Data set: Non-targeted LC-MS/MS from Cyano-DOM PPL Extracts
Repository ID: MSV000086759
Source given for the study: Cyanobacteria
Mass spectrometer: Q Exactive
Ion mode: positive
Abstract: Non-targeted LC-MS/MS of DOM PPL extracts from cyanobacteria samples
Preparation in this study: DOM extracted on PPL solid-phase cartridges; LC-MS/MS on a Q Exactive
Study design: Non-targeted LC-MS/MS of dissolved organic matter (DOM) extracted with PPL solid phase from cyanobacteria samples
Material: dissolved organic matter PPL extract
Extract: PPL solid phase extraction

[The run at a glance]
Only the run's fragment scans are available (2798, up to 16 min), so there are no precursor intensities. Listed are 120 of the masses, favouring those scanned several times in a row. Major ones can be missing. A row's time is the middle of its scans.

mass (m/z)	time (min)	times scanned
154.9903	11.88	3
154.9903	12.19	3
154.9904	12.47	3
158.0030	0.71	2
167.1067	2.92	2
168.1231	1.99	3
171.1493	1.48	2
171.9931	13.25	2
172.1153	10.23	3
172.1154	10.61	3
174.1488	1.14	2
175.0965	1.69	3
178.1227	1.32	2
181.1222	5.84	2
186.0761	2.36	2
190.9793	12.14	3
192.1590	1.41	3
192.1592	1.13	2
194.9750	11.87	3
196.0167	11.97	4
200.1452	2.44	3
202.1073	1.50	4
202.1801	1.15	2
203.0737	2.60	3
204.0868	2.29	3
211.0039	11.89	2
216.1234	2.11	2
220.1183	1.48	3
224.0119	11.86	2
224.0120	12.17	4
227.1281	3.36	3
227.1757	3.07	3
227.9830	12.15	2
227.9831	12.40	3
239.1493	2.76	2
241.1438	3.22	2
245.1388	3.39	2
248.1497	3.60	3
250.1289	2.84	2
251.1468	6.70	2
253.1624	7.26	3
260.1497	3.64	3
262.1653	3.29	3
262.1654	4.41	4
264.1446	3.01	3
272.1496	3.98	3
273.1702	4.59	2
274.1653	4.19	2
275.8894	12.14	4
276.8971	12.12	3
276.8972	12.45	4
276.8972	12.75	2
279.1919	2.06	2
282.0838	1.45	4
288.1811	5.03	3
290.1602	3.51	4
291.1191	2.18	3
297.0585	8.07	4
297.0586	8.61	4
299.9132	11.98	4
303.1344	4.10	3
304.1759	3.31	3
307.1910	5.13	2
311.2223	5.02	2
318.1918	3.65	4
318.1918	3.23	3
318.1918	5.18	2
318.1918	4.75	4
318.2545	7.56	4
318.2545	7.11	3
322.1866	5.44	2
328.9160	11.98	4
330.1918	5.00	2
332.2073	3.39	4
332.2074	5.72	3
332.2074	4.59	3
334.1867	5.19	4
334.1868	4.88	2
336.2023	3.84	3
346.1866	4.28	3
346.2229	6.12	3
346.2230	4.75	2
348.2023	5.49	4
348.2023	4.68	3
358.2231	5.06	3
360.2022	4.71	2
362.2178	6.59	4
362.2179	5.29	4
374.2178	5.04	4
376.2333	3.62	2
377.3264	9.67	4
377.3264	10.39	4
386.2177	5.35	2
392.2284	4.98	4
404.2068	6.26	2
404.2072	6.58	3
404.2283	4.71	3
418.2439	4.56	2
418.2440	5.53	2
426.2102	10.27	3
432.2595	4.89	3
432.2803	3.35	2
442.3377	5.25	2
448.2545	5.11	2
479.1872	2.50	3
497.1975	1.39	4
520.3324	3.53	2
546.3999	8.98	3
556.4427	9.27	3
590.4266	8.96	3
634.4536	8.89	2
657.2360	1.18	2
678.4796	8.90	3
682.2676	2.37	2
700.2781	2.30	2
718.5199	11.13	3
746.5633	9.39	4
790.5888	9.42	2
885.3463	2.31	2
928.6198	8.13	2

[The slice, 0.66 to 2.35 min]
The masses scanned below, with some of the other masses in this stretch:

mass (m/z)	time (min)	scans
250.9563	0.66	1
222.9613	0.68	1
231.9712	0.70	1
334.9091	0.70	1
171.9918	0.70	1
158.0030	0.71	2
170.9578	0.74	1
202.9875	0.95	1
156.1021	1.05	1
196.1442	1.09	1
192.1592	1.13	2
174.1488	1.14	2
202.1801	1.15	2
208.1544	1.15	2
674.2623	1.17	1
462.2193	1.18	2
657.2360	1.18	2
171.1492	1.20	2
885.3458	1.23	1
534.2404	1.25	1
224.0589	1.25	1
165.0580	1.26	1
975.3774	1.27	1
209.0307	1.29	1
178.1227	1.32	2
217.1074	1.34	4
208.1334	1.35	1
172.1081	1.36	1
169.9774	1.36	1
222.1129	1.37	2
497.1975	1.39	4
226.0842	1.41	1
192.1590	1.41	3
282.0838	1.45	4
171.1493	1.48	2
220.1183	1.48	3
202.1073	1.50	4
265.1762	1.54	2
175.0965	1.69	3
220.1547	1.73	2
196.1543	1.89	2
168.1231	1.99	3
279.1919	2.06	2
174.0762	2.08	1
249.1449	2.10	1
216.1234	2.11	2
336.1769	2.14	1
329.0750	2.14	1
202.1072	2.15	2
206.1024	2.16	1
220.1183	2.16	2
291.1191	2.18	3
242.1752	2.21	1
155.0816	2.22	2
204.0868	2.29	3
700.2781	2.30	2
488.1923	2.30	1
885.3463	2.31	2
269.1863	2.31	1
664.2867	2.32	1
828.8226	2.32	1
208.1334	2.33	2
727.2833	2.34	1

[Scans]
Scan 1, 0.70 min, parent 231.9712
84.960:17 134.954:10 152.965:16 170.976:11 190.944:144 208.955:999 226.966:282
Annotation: Likely inorganic or metal-containing ion.

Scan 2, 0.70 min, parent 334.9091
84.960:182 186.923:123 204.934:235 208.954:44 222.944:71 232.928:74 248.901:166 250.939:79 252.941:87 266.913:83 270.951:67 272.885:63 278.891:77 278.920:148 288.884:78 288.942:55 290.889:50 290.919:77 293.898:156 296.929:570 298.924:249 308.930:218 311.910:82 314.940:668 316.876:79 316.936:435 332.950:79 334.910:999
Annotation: Likely inorganic or metal-containing ion.

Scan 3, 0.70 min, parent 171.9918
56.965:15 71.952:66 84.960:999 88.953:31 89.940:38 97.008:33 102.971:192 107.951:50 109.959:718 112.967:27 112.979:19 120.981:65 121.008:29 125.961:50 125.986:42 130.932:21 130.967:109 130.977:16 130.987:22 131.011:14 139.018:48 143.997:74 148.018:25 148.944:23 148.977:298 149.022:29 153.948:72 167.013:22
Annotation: Likely inorganic or metal-containing ion.

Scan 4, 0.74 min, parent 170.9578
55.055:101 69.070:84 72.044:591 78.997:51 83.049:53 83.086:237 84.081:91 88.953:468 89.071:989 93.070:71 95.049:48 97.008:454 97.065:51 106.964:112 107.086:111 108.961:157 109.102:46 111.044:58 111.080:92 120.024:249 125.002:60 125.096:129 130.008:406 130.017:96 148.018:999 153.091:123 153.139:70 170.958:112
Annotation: No confident match or formula.

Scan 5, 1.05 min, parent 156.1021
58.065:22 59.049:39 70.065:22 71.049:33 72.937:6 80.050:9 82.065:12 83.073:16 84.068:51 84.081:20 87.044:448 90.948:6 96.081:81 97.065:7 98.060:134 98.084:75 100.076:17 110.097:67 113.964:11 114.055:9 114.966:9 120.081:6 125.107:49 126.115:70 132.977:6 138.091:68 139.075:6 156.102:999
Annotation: Ion C8H14NO2+, likely [M+H]+ of C8H13NO2; structure open.
Peaks: 58.065 = C3H8N+ loss of C5H6O2; 59.049 = C3H7O+ loss of C5H7NO; 70.065 = C4H8N+ loss of C4H6O2; 71.049 = C4H7O+ loss of C4H7NO; 84.081 = C5H10N+ loss of C3H4O2; 87.044 = C4H7O2+ loss of C4H7N; 96.081 = C6H10N+ loss of C2H4O2; 98.060 = C5H8NO+ loss of C3H6O; 110.097 = C7H12N+ loss of CH2O2; 138.091 = C8H12NO+ loss of H2O; 156.102 = C8H14NO2+ precursor

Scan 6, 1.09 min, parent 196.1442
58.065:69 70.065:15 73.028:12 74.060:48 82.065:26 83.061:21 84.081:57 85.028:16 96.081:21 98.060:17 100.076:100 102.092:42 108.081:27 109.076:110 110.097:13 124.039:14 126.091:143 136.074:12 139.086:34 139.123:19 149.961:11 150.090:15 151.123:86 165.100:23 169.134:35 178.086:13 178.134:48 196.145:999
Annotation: Ion C10H18N3O+; neutral C10H17N3O, RDBE 4; structure open.
Peaks: 58.065 = C3H8N+; 70.065 = C4H8N+; 74.060 = C3H8NO+; 82.065 = C5H8N+; 83.061 = C4H7N2+; 84.081 = C5H10N+; 96.081 = C6H10N+; 98.060 = C5H8NO+ loss of C5H10N2; 100.076 = C5H10NO+ loss of C5H8N2; 102.092 = C5H12NO+ loss of C5H6N2; 108.081 = C7H10N+ loss of C3H8N2O; 109.076 = C6H9N2+ loss of C4H9NO; 110.097 = C7H12N+ loss of C3H6N2O; 126.091 = C7H12NO+ loss of C3H6N2; 139.086 = C7H11N2O+ loss of C3H7N; 139.123 = C8H15N2+ loss of C2H3NO; 151.123 = C9H15N2+ loss of CH3NO; 169.134 = C9H17N2O+ loss of HCN; 178.134 = C10H16N3+ loss of H2O; 196.145 = C10H18N3O+ precursor

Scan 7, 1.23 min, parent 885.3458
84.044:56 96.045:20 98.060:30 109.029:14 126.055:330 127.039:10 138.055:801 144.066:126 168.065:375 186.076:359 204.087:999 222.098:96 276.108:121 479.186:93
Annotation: Fragments with one fitting formula: 144.066 C6H10NO3+, 84.044 C4H6NO+.

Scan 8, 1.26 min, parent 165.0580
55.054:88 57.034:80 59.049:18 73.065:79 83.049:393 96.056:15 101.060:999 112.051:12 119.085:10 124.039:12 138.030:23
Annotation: Tentative formulas, best first: C6H13O3S+, score 0.87. If right, neutral C6H12O3S, [M+H]+. Assuming C6H13O3S+: fragment formulas: 101.060 C5H9O2+, 83.049 C5H7O+, 73.065 C4H9O+, 57.034 C3H5O+, 55.054 C4H7+.

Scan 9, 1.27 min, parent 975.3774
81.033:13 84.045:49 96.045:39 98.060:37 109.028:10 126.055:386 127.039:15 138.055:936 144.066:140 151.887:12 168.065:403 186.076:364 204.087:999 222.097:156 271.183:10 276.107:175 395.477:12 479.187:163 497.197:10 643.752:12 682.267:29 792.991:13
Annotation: [M+H]+ of C38H62N4O25; a weak lead is CC(=O)NC1C(O)OC(CO)C(OC2OC(CO)C(OC3OC(CO)C(OC4OC(CO)C(O)C(OC(C)C(=O)O)C4NC(C)=O)C(O)C3NC(C)=O)C(OC(C)C(=O)O)C2NC(C)=O)C1O or something close to it. Likely class: Organooxygen compounds.
Peaks: 84.045 = C4H6NO+; 126.055 = C6H8NO2+; 138.055 = C7H8NO2+; 144.066 = C6H10NO3+; 168.065 = C8H10NO3+; 186.076 = C8H12NO4+; 204.087 = C8H14NO5+; 222.097 = C8H16NO6+; 276.107 = C11H18NO7+
Candidates for C38H62N4O25 [M+H]+, with the chance of each: CC(=O)NC1C(O)OC(CO)C(OC2OC(CO)C(OC3OC(CO)C(OC4OC(CO)C(O)C(OC(C)C(=O)O)C4NC(C)=O)C(O)C3NC(C)=O)C(OC(C)C(=O)O)C2NC(C)=O)C1O: 0.16; opyranose, CC(=O)NC1C(OC2C(CO)OC(OC3C(CO)OC(OC4C(CO)OC(O)C(NC(C)=O)C4OC(C)C(=O)O)C(NC(C)=O)C3O)C(NC(C)=O)C2OC(C)C(=O)O)OC(CO)C(O)C1O: 0.16; CC(=O)NC1C(O)OC(CO)C(OC2OC(CO)C(OC3OC(CO)C(OC4OC(CO)C(O)C(OC(=O)C(C)O)C4NC(C)=O)C(O)C3NC(C)=O)C(OC(=O)C(C)O)C2NC(C)=O)C1O: 0.09; something else: 0.59

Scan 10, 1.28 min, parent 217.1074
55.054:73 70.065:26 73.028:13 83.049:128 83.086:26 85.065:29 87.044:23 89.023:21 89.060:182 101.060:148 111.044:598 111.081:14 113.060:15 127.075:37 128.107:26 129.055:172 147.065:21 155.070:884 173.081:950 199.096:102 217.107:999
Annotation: Ion C10H17O5+, likely [M+H]+ of C10H16O5; structure open.
Peaks: 55.054 = C4H7+; 83.049 = C5H7O+; 89.060 = C4H9O2+; 101.060 = C5H9O2+; 111.044 = C6H7O2+; 129.055 = C6H9O3+ loss of C4H8O2; 155.070 = C8H11O3+ loss of C2H6O2; 173.081 = C8H13O4+ loss of C2H4O; 199.096 = C10H15O4+ loss of H2O; 217.107 = C10H17O5+ precursor
Candidates, with the chance of each: Lactone G (AA-DEG), O=C1CCCCC(=O)OCCOCCO1 as [M+H]+: 0.29; bis(2-hydroxyethyl) hexanedioate, O=C(CCCCC(=O)OCCO)OCCO as [M+H-H2O]+: 0.05; something else: 0.66

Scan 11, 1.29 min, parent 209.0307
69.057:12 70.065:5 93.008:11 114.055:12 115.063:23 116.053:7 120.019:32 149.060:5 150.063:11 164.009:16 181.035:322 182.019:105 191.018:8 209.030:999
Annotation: [M+H]+ of C7H4N4O4; a weak lead is 2,4-dihydroxy-6-pteridinecarboxylic acid, O=C(O)c1cnc2[nH]c(=O)[nH]c(=O)c2n1 or something close to it. Likely class: Pteridines and derivatives.
Peaks: 181.035 = C6H5N4O3+ loss of CO; 182.019 = C6H4N3O4+ loss of HCN; 209.030 = C7H5N4O4+ precursor
Candidates for C7H4N4O4 [M+H]+, with the chance of each: 2,4-dihydroxy-6-pteridinecarboxylic acid, O=C(O)c1cnc2[nH]c(=O)[nH]c(=O)c2n1: 0.41; 2,4-dioxo-1H-pteridine-7-carboxylic acid, O=C(O)c1cnc2c(=O)[nH]c(=O)[nH]c2n1: 0.21; 4,7-dioxo-3,8-dihydropteridine-6-carboxylic acid, O=C(O)c1nc2c(=O)[nH]cnc2[nH]c1=O: 0.04; something else: 0.34

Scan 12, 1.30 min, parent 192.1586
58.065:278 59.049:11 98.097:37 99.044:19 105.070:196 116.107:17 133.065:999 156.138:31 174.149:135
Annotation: The ion is C9H22NO3+.

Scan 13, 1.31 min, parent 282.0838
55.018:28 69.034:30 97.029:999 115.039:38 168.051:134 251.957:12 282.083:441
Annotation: Ion C10H12N5O5+, likely [M+H]+ of C10H11N5O5; structure open.
Peaks: 97.029 = C5H5O2+; 168.051 = C5H6N5O2+; 282.083 = C10H12N5O5+ precursor
Candidates, with the chance of each: Nc1nc2c(nc3n2C2OC(CO3)C(O)C2O)c(=O)[nH]1 as [M+H]+: 0.17; 8-hydroxyguanosine, Nc1nc2c([nH]c(=O)n2C2OC(CO)C(O)C2O)c(=O)[nH]1 as [M+H-H2O]+: 0.14; something else: 0.69

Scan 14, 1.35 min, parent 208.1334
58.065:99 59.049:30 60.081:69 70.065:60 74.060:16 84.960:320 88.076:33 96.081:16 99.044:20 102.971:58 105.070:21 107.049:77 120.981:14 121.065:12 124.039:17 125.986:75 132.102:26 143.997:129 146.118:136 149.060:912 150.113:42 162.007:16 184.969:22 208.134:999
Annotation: The ion is C12H18NO2+. A better scan would help confirm this.
Peaks: 58.065 = C3H8N+; 60.081 = C3H10N+; 70.065 = C4H8N+; 107.049 = C7H7O+; 149.060 = C9H9O2+ loss of C3H9N; 208.134 = C12H18NO2+ precursor

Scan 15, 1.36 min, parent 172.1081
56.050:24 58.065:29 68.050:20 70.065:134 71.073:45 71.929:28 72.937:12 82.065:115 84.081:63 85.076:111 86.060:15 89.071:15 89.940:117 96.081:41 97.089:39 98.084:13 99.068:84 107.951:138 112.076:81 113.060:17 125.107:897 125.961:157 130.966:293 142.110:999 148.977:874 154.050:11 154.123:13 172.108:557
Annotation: Ion formula probably C7H14N3O2+.

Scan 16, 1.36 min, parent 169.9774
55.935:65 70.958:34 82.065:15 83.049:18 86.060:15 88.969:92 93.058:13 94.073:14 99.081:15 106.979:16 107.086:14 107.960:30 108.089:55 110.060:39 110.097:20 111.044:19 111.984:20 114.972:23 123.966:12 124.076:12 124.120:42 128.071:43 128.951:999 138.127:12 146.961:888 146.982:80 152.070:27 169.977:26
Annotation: Likely inorganic or metal-containing ion.

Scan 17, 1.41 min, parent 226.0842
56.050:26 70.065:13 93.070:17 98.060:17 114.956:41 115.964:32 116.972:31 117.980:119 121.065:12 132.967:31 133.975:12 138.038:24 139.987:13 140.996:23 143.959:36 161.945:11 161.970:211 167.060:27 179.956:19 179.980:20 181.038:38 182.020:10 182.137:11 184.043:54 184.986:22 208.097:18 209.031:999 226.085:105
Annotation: Ion formula probably C9H17KNO3+. Another ion of the same compound would help confirm this. Much of the strong signal is not assigned to this ion.

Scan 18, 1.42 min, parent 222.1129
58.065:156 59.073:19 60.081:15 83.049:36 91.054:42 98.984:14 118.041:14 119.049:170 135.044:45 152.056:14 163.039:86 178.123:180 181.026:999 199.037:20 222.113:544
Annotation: The ion is C12H16NO3+.

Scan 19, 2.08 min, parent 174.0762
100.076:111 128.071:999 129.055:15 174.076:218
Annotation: Ion C7H12NO4+, likely [M+H]+ of C7H11NO4; structure open. Likely class: Carboxylic acids and derivatives.
Peaks: 100.076 = C5H10NO+ loss of C2H2O3; 128.071 = C6H10NO2+ loss of CH2O2; 174.076 = C7H12NO4+ precursor

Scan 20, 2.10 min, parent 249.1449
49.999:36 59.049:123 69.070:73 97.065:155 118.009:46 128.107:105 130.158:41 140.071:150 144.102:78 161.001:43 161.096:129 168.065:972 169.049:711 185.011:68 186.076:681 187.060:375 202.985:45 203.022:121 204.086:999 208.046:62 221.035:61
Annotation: Precursor loses C2H7N to 204.086. Fragments with one fitting formula: 128.107 C7H14NO+, 97.065 C6H9O+, 69.070 C5H9+, 59.049 C3H7O+.

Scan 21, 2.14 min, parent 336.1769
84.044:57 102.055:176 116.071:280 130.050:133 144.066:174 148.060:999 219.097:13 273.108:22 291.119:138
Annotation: Ion C13H26N3O7+, likely [M+NH4]+ of C13H22N2O7; structure open. Likely class: Carboxylic acids and derivatives.
Peaks: 84.044 = C4H6NO+; 102.055 = C4H8NO2+; 116.071 = C5H10NO2+; 130.050 = C5H8NO3+; 144.066 = C6H10NO3+; 148.060 = C5H10NO4+; 291.119 = C11H19N2O7+ loss of C2H7N

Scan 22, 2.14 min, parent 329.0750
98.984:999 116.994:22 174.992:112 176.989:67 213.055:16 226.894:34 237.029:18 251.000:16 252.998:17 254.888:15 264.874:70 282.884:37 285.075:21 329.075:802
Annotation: [M+K]+ of C11H18N2O7; a weak lead is CC(O)C(=O)NC(C)C(=O)NC(CCC(=O)O)C(=O)O or something close to it. Likely class: Carboxylic acids and derivatives. Another ion of the same compound would help confirm this.
Peaks: 98.984 = C2H4KO2+; 329.075 = C11H18KN2O7+ precursor

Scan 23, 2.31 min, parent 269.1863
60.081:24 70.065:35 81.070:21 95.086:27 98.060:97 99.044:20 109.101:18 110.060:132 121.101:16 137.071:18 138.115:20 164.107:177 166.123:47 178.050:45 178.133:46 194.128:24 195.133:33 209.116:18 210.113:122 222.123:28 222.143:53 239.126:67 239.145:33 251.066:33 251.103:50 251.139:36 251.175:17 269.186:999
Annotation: The ion is C14H25N2O3+.
Peaks: 60.081 = C3H10N+; 70.065 = C4H8N+; 81.070 = C6H9+; 95.086 = C7H11+; 98.060 = C5H8NO+; 99.044 = C5H7O2+; 109.101 = C8H13+; 110.060 = C6H8NO+; 121.101 = C9H13+; 137.071 = C7H9N2O+; 164.107 = C10H14NO+; 166.123 = C10H16NO+; 210.113 = C11H16NO3+ loss of C3H9N; 251.175 = C14H23N2O2+ loss of H2O; 269.186 = C14H25N2O3+ precursor

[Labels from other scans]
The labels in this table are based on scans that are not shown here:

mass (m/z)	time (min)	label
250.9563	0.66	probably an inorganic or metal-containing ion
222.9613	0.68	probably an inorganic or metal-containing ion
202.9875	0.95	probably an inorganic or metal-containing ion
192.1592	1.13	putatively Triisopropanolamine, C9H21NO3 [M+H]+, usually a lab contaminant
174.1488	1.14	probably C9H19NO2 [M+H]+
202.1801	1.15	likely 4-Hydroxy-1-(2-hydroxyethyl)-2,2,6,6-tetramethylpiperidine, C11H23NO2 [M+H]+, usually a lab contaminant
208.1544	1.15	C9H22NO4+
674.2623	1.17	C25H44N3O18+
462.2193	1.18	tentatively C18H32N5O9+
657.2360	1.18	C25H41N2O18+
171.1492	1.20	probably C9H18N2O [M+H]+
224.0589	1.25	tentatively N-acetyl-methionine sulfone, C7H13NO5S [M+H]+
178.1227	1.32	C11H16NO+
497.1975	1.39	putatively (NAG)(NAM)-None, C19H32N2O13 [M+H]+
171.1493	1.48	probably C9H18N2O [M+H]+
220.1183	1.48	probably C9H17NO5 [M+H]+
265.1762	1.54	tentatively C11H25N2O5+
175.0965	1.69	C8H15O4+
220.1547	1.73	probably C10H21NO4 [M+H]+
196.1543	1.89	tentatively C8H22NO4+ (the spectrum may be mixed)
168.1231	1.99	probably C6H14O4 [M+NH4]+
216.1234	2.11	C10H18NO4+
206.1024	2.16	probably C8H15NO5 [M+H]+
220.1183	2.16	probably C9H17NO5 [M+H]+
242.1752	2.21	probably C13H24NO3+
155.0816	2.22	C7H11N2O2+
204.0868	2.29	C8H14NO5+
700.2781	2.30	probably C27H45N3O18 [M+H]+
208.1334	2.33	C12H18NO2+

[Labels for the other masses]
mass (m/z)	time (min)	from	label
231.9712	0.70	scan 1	probably an inorganic or metal-containing ion
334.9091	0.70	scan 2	probably an inorganic or metal-containing ion
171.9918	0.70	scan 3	probably an inorganic or metal-containing ion
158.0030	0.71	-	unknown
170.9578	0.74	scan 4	unknown
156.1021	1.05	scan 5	probably C8H13NO2 [M+H]+
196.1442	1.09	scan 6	C10H18N3O+
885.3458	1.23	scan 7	unknown
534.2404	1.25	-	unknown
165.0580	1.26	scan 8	unknown
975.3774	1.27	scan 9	tentatively CC(=O)NC1C(O)OC(CO)C(OC2OC(CO)C(OC3OC(CO)C(OC4OC(CO)C(O)C(OC(C)C(=O)O)C4NC(C)=O)C(O)C3NC(C)=O)C(OC(C)C(=O)O)C2NC(C)=O)C1O or an isomer, C38H62N4O25 [M+H]+
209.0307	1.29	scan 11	tentatively 2,4-dihydroxy-6-pteridinecarboxylic acid or an isomer, C7H4N4O4 [M+H]+
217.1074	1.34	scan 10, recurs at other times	probably C10H16O5 [M+H]+ (perhaps background, or a peak's tail)
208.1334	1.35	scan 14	probably C12H18NO2+
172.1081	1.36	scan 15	tentatively C7H14N3O2+
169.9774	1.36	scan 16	probably an inorganic or metal-containing ion
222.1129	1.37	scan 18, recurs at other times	probably C12H16NO3+ (perhaps background, or a peak's tail)
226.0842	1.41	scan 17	tentatively C9H17KNO3+ (the spectrum may be mixed)
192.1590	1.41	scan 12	probably C9H22NO3+
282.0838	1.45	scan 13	probably C10H11N5O5 [M+H]+
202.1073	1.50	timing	probably [M+H-H2O]+ of the molecule that gives 220.1183 (C9H17NO5)
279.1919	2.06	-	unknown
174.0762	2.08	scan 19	probably C7H11NO4 [M+H]+
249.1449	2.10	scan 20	unknown
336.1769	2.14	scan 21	probably C13H22N2O7 [M+NH4]+
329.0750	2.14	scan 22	tentatively CC(O)C(=O)NC(C)C(=O)NC(CCC(=O)O)C(=O)O or an isomer, C11H18N2O7 [M+K]+
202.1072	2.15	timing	probably [M+H-H2O]+ of the molecule that gives 220.1183 (C9H17NO5)
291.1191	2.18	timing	probably [M+H]+ of the molecule that gives 329.0750 (tentatively CC(O)C(=O)NC(C)C(=O)NC(CCC(=O)O)C(=O)O or an isomer)
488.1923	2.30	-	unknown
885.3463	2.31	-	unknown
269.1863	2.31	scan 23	C14H25N2O3+
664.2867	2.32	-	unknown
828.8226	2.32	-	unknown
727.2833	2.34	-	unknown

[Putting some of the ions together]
- At 1.48 min, 2 masses probably come from one molecule, C9H17NO5: 220.1183 [M+H]+ and 202.1073 [M+H-H2O]+.
- At 2.14 min, 2 masses probably come from one molecule, tentatively CC(O)C(=O)NC(C)C(=O)NC(CCC(=O)O)C(=O)O or an isomer (C11H18N2O7): 329.0750 [M+K]+ and 291.1191 [M+H]+.
- At 2.16 min, 2 masses probably come from one molecule, C9H17NO5: 220.1183 [M+H]+ and 202.1072 [M+H-H2O]+.